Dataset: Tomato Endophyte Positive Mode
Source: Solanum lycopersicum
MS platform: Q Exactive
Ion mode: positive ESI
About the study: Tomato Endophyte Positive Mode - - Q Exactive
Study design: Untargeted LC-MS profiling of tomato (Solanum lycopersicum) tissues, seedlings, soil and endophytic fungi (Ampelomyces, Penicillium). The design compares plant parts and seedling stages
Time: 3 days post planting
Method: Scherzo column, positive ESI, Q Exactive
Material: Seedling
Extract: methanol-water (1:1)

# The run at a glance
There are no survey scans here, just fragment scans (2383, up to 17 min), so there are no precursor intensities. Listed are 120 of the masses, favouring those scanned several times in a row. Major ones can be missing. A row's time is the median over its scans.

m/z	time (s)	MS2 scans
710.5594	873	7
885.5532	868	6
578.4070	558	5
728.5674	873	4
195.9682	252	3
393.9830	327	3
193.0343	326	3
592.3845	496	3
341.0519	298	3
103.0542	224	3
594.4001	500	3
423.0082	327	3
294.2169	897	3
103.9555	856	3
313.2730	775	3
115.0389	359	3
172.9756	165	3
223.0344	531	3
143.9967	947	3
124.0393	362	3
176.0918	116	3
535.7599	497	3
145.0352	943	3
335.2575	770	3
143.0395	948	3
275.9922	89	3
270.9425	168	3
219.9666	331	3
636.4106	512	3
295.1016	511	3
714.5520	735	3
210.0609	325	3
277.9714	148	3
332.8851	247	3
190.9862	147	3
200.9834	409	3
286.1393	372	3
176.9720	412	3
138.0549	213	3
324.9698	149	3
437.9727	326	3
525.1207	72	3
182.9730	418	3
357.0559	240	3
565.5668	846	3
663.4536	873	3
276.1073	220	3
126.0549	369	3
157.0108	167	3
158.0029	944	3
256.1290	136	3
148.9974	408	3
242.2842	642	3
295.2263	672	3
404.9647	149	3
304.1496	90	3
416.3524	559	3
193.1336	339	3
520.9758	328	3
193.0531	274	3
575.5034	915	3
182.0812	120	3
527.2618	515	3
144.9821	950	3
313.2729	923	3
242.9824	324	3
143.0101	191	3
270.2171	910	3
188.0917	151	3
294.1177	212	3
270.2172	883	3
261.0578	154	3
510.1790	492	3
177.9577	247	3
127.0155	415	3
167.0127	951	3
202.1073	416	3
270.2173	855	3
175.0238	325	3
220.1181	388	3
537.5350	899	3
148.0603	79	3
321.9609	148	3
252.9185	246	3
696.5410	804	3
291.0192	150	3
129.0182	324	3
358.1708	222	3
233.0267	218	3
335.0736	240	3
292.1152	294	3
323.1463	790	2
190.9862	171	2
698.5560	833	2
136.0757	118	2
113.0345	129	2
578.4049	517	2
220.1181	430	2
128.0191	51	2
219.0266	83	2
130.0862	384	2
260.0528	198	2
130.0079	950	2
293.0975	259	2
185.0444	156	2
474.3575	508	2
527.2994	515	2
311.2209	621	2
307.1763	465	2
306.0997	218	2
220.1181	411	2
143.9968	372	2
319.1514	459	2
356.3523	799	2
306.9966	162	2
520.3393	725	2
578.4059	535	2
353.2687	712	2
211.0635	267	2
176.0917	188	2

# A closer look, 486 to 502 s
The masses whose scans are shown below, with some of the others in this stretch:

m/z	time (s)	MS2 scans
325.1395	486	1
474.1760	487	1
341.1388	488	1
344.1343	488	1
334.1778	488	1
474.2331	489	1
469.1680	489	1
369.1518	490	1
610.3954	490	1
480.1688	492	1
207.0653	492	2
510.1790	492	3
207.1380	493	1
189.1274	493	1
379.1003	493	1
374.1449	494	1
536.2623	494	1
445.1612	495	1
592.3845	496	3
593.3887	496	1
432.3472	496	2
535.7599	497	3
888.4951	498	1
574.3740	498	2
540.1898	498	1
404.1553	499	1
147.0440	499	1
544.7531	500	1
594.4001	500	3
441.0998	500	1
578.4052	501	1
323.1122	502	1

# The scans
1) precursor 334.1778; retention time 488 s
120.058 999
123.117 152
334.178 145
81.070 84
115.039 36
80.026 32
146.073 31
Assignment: Ion C16H29ClNO4+, likely [M+H]+ of C16H28ClNO4; structure open. (p = 0.77).
Structure candidates for C16H28ClNO4 [M+H]+, most likely first: CC1(C)CC(OC(=O)CCCC(=O)O)CC(C)(C)N1CCCl (in silico): 0.14 | something else: 0.86
Assigned peaks: 334.178 C16H29ClNO4+ (precursor) | 123.117 C9H15+ | 120.058 C5H11ClN+ | 81.070 C6H9+

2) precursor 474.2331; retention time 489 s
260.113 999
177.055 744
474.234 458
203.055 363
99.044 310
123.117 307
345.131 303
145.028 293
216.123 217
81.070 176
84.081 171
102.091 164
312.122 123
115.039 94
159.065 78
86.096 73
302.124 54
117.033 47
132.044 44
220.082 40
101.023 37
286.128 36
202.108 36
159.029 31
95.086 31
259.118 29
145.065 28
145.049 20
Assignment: Tentative formulas, best first: C22H36NO10+ 0.75. Assuming C22H36NO10+: assigned product ions: 302.124 C13H20NO7+, 260.113 C11H18NO6+, 220.082 C8H14NO6+, 216.123 C10H18NO4+, 203.055 C8H11O6+, 177.055 C10H9O3+, 159.065 C7H11O4+, 145.028 C9H5O2+, 123.117 C9H15+, 117.033 C8H5O+, 115.039 C5H7O3+, 99.044 C5H7O2+, 81.070 C6H9+. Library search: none.

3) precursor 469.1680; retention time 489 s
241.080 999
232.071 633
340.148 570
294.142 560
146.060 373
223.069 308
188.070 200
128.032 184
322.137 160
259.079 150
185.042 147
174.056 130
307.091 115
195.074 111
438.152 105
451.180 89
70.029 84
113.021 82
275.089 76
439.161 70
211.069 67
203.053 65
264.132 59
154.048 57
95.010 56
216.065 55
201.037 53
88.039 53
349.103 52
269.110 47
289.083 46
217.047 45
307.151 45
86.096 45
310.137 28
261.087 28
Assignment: Ion formula C20H30NaO11+; adduct and structure open.

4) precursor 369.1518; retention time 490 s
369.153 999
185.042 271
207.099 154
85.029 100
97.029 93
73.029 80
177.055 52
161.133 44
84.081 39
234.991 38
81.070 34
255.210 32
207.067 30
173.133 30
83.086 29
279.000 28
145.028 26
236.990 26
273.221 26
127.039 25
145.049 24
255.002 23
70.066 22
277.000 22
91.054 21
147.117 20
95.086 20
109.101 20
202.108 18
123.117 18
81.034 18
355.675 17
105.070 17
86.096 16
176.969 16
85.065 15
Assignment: Losses from the precursor: C6H10O5 to 207.099. Fragments with one fitting formula: 173.133 C13H17+, 161.133 C12H17+, 147.117 C11H15+, 127.039 C6H7O3+, 123.117 C9H15+, 109.101 C8H13+, 105.070 C8H9+, 97.029 C5H5O2+, 95.086 C7H11+, 91.054 C7H7+, 86.096 C5H12N+, 85.065 C5H9O+, 85.029 C4H5O2+, 84.081 C5H10N+, 83.086 C6H11+, 81.070 C6H9+, 81.034 C5H5O+, 73.029 C3H5O2+, 70.066 C4H8N+. No confident formula. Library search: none.

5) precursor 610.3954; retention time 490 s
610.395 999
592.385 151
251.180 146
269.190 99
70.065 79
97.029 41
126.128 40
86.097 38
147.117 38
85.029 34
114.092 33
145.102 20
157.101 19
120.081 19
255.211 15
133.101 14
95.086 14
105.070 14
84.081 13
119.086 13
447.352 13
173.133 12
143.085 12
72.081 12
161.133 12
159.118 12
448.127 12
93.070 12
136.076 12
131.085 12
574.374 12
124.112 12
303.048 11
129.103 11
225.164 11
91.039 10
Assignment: Ion C33H56NO9+, likely [M+H]+ of C33H55NO9; structure open. (p = 0.87). Class: Steroids and steroid derivatives.
Structure candidates for C33H55NO9 [M+H]+, most likely first: CC1CCC2(NC1)OC1CC3C4CC(O)C5(O)CC(OC6OC(CO)C(O)C(O)C6O)CCC5(C)C4CCC3(C)C1C2C (in silico): 0.07 | CC1CCC2(NC1)OC1CC3C4CC(O)C5CC(OC6OC(CO)C(O)C(O)C6O)C(O)CC5(C)C4CCC3(C)C1C2C (in silico): 0.04 | something else: 0.89
Assigned peaks: 610.395 C33H56NO9+ (precursor) | 592.385 C33H54NO8+ (loss of H2O) | 574.374 C33H52NO7+ (loss of 2 H2O) | 269.190 C19H25O+ | 255.211 C19H27+ | 251.180 C19H23+ | 225.164 C17H21+ | 173.133 C13H17+ | 161.133 C12H17+ | 159.118 C12H15+ | 157.101 C12H13+ | 147.117 C11H15+ | 145.102 C11H13+ | 143.085 C11H11+ | 136.076 C8H10NO+ | 133.101 C10H13+ | 131.085 C10H11+ | 126.128 C8H16N+ | 124.112 C8H14N+ | 120.081 C8H10N+ | 119.086 C9H11+ | 114.092 C6H12NO+ | 105.070 C8H9+ | 97.029 C5H5O2+ | 95.086 C7H11+ | 93.070 C7H9+ | 91.039 C3H7O3+ | 86.097 C5H12N+ | 85.029 C4H5O2+ | 84.081 C5H10N+ | 72.081 C4H10N+ | 70.065 C4H8N+

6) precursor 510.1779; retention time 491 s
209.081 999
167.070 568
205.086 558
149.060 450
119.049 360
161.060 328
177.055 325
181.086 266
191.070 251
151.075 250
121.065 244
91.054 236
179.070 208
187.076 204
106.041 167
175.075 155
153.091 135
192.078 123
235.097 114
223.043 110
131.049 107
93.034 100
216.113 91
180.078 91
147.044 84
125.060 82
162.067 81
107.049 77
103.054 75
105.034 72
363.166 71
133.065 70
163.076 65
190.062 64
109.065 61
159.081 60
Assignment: Ion formula probably C24H32NO9S+. (p = 0.79).
Assigned peaks: 363.166 C16H27O9+ | 235.097 C13H15O4+ | 223.043 C11H11O3S+ | 209.081 C11H13O4+ | 205.086 C12H13O3+ | 192.078 C11H12O3+• | 191.070 C11H11O3+ | 187.076 C12H11O2+ | 181.086 C10H13O3+ | 179.070 C10H11O3+ | 177.055 C10H9O3+ | 175.075 C11H11O2+ | 167.070 C9H11O3+ | 163.076 C10H11O2+ | 161.060 C10H9O2+ | 159.081 C11H11O+ | 153.091 C9H13O2+ | 151.075 C9H11O2+ | 149.060 C9H9O2+ | 147.044 C9H7O2+ | 133.065 C9H9O+ | 131.049 C9H7O+ | 125.060 C7H9O2+ | 121.065 C8H9O+ | 119.049 C8H7O+ | 109.065 C7H9O+ | 107.049 C7H7O+ | 106.041 C7H6O+• | 105.034 C7H5O+ | 103.054 C8H7+ | 93.034 C6H5O+ | 91.054 C7H7+

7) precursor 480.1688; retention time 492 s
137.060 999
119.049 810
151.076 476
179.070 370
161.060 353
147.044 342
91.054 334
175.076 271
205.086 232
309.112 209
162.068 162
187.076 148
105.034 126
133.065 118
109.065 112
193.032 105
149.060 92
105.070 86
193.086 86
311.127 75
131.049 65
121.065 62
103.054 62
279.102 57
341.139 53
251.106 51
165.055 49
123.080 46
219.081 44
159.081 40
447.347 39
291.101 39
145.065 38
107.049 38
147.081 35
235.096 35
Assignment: Ion formula probably C23H30NO8S+. (p = 0.79).
Assigned peaks: 341.139 C20H21O5+ | 311.127 C19H19O4+ | 309.112 C19H17O4+ | 279.102 C18H15O3+ | 251.106 C17H15O2+ | 219.081 C16H11O+ | 205.086 C12H13O3+ | 193.086 C11H13O3+ | 193.032 C10H9O2S+ | 187.076 C12H11O2+ | 179.070 C10H11O3+ | 175.076 C11H11O2+ | 165.055 C9H9O3+ | 162.068 C10H10O2+• | 161.060 C10H9O2+ | 159.081 C11H11O+ | 151.076 C9H11O2+ | 149.060 C9H9O2+ | 147.044 C9H7O2+ | 137.060 C8H9O2+ | 133.065 C9H9O+ | 131.049 C9H7O+ | 123.080 C8H11O+ | 121.065 C8H9O+ | 119.049 C8H7O+ | 109.065 C7H9O+ | 105.070 C8H9+ | 105.034 C7H5O+ | 103.054 C8H7+ | 91.054 C7H7+

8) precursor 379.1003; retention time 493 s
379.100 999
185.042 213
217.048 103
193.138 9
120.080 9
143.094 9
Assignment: Ion C16H20NaO9+, likely [M+Na]+ of C16H20O9; structure open. (p = 0.85).
Structure candidates for C16H20O9 [M+Na]+, most likely first: Feruloyl Hexoside, COc1cc(C=CC(=O)OC2OC(CO)C(O)C(O)C2O)ccc1O: 0.24 | Gentiopicroside, C=CC1C2=CCOC(=O)C2=COC1OC1OC(CO)C(O)C(O)C1O: 0.13 | COc1cc(C=CC(=O)O)ccc1OC1OC(CO)C(O)C(O)C1O: 0.10 | COc1ccc(C=CC(=O)O)c(OC2OC(CO)C(O)C(O)C2O)c1: 0.05 | COc1ccc(C=CC(=O)O)cc1OC1OC(CO)C(O)C(O)C1O: 0.04 | something else: 0.44
Assigned peaks: 379.100 C16H20NaO9+ (precursor) | 217.048 C10H10NaO4+ | 185.042 C6H10NaO5+

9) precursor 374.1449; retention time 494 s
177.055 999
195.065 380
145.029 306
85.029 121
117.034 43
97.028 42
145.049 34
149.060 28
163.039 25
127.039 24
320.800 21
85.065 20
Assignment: Elutes with scan 8, and together they fit one molecule, C16H20O9, as [M+Na]+ there and [M+NH4]+ here. Tentatively COc1cc(C=CC(=O)O)ccc1OC1OC(CO)C(O)C(O)C1O or a related isomer (C16H20O9, [M+NH4]+). (p = 0.61). Class: Organooxygen compounds.
Assigned peaks: 195.065 C10H11O4+ | 177.055 C10H9O3+ | 145.029 C9H5O2+ | 117.034 C8H5O+ | 97.028 C5H5O2+ | 85.029 C4H5O2+

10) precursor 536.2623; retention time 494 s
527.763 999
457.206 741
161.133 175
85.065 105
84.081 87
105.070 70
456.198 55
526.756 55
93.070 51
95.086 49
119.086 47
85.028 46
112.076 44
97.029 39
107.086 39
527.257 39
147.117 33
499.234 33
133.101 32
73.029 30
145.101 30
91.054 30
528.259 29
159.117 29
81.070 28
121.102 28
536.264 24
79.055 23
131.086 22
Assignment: Fragments with one fitting formula: 161.133 C12H17+, 105.070 C8H9+, 93.070 C7H9+, 85.065 C5H9O+, 84.081 C5H10N+. No confident formula. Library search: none.

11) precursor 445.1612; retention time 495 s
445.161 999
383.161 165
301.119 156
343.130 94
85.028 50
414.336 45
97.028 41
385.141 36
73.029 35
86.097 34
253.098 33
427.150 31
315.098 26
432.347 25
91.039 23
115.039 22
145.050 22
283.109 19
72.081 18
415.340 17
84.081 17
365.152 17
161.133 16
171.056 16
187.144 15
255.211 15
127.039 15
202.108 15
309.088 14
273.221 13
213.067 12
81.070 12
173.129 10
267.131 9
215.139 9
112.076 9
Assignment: Ion C17H30N2NaO8S+, likely [M+Na]+ of C17H30N2O8S; structure open. (p = 0.73).
Structure candidates for C17H30N2O8S [M+Na]+, most likely first: CC(O)(CC(=O)O)CC(=O)SCCNC(=O)CCNC(=O)C(O)C(C)(C)CO (in silico): 0.10 | something else: 0.90
Assigned peaks: 445.161 C17H30N2NaO8S+ (precursor) | 427.150 C17H28N2NaO7S+ (loss of H2O) | 385.141 C15H26N2NaO6S+ (loss of C2H4O2) | 383.161 C16H28N2NaO5S+ (loss of CH2O3) | 365.152 C16H26N2NaO4S+ (loss of CH4O4) | 343.130 C13H24N2NaO5S+ | 315.098 C11H20N2NaO5S+ | 309.088 C12H18N2NaO4S+ | 283.109 C11H20N2NaO3S+ | 267.131 C11H20N2NaO4+ | 253.098 C10H18N2NaO2S+ | 215.139 C10H19N2O3+ | 202.108 C9H16NO4+ | 187.144 C9H19N2O2+ | 173.129 C8H17N2O2+ | 171.056 C5H12N2NaOS+ | 161.133 C12H17+ | 145.050 C6H9O4+ | 127.039 C6H7O3+ | 115.039 C5H7O3+ | 112.076 C6H10NO+ | 97.028 C5H5O2+ | 91.039 C3H7O3+ | 86.097 C5H12N+ | 85.028 C4H5O2+ | 84.081 C5H10N+ | 81.070 C6H9+ | 73.029 C3H5O2+ | 72.081 C4H10N+

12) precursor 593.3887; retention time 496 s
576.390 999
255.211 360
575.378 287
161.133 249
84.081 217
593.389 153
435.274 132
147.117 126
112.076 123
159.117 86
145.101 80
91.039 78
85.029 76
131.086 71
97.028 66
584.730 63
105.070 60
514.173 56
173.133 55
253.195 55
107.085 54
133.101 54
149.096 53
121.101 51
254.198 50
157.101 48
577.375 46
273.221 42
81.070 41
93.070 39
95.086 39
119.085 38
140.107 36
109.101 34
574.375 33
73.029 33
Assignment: Ion formula C33H54NO8+; adduct and structure open. What was isolated is the M+1 isotope of that ion.

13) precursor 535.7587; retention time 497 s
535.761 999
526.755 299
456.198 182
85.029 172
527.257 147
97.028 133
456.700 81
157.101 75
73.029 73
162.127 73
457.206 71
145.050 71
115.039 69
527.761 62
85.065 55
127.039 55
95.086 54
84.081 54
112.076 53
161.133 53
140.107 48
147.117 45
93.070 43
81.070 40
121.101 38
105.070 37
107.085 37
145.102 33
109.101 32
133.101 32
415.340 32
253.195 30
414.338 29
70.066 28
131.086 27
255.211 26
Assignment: Fragments with one fitting formula: 162.127 C11H16N+, 161.133 C12H17+, 157.101 C12H13+, 147.117 C11H15+, 145.102 C11H13+, 140.107 C8H14NO+, 133.101 C10H13+, 131.086 C10H11+, 127.039 C6H7O3+, 121.101 C9H13+, 115.039 C5H7O3+, 112.076 C6H10NO+, 109.101 C8H13+, 107.085 C8H11+, 105.070 C8H9+, 97.028 C5H5O2+, 95.086 C7H11+, 93.070 C7H9+, 85.065 C5H9O+, 85.029 C4H5O2+, 84.081 C5H10N+, 81.070 C6H9+, 73.029 C3H5O2+, 70.066 C4H8N+. No confident formula. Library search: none.

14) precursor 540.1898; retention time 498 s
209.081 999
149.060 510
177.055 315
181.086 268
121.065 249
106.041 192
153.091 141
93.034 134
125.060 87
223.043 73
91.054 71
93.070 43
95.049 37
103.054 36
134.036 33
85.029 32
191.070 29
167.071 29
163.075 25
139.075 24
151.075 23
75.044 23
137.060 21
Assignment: Fragments with one fitting formula: 125.060 C7H9O2+, 121.065 C8H9O+, 93.034 C6H5O+, 91.054 C7H7+. Tentative formulas, best first: C21H34NO15+ 0.39. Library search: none.

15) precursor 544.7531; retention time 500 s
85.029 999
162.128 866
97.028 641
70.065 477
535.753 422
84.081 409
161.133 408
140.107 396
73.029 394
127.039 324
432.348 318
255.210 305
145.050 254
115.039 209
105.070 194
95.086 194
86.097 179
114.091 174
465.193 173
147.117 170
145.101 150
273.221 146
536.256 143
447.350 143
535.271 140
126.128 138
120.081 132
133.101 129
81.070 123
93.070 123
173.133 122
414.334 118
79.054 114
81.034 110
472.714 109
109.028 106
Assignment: Fragments with one fitting formula: 173.133 C13H17+, 162.128 C11H16N+, 161.133 C12H17+, 147.117 C11H15+, 145.101 C11H13+, 140.107 C8H14NO+, 133.101 C10H13+, 127.039 C6H7O3+, 126.128 C8H16N+, 120.081 C8H10N+, 115.039 C5H7O3+, 109.028 C6H5O2+, 105.070 C8H9+, 97.028 C5H5O2+, 95.086 C7H11+, 93.070 C7H9+, 86.097 C5H12N+, 85.029 C4H5O2+, 84.081 C5H10N+, 81.070 C6H9+, 81.034 C5H5O+, 79.054 C6H7+, 73.029 C3H5O2+, 70.065 C4H8N+. No confident formula. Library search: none.

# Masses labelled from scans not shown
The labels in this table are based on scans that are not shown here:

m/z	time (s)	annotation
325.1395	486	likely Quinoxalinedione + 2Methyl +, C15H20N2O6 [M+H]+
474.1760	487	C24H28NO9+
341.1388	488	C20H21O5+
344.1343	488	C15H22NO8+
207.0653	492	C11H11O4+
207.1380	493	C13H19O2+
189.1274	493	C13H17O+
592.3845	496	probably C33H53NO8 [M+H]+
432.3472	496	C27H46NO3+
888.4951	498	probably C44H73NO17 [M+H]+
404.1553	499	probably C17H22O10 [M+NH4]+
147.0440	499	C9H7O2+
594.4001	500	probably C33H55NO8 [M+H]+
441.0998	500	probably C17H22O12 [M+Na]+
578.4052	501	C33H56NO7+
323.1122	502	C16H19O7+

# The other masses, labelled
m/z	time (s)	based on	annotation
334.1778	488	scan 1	probably C16H28ClNO4 [M+H]+
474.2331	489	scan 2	unknown
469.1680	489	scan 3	probably C20H30NaO11+
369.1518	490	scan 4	unknown
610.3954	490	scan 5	probably C33H55NO9 [M+H]+
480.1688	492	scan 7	tentatively C23H30NO8S+
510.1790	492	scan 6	tentatively C24H32NO9S+
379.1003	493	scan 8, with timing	probably [M+Na]+ of the molecule that gives 374.1449 (tentatively COc1cc(C=CC(=O)O)ccc1OC1OC(CO)C(O)C(O)C1O or an isomer)
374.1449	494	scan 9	tentatively COc1cc(C=CC(=O)O)ccc1OC1OC(CO)C(O)C(O)C1O or an isomer, C16H20O9 [M+NH4]+
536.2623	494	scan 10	unknown
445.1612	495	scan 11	probably C17H30N2O8S [M+Na]+
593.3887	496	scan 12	perhaps an isotope peak of C33H54NO8+
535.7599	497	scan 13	unknown
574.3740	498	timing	probably [M+H-H2O]+ of the molecule that gives 592.3845 (C33H53NO8)
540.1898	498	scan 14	unknown
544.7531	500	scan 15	unknown

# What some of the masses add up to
- At 494 s, 2 masses probably come from one molecule, tentatively COc1cc(C=CC(=O)O)ccc1OC1OC(CO)C(O)C(O)C1O or an isomer (C16H20O9): 374.1449 [M+NH4]+ and 379.1003 [M+Na]+.
- At 496 s, 2 masses probably come from one molecule, C33H53NO8: 592.3845 [M+H]+ and 574.3740 [M+H-H2O]+.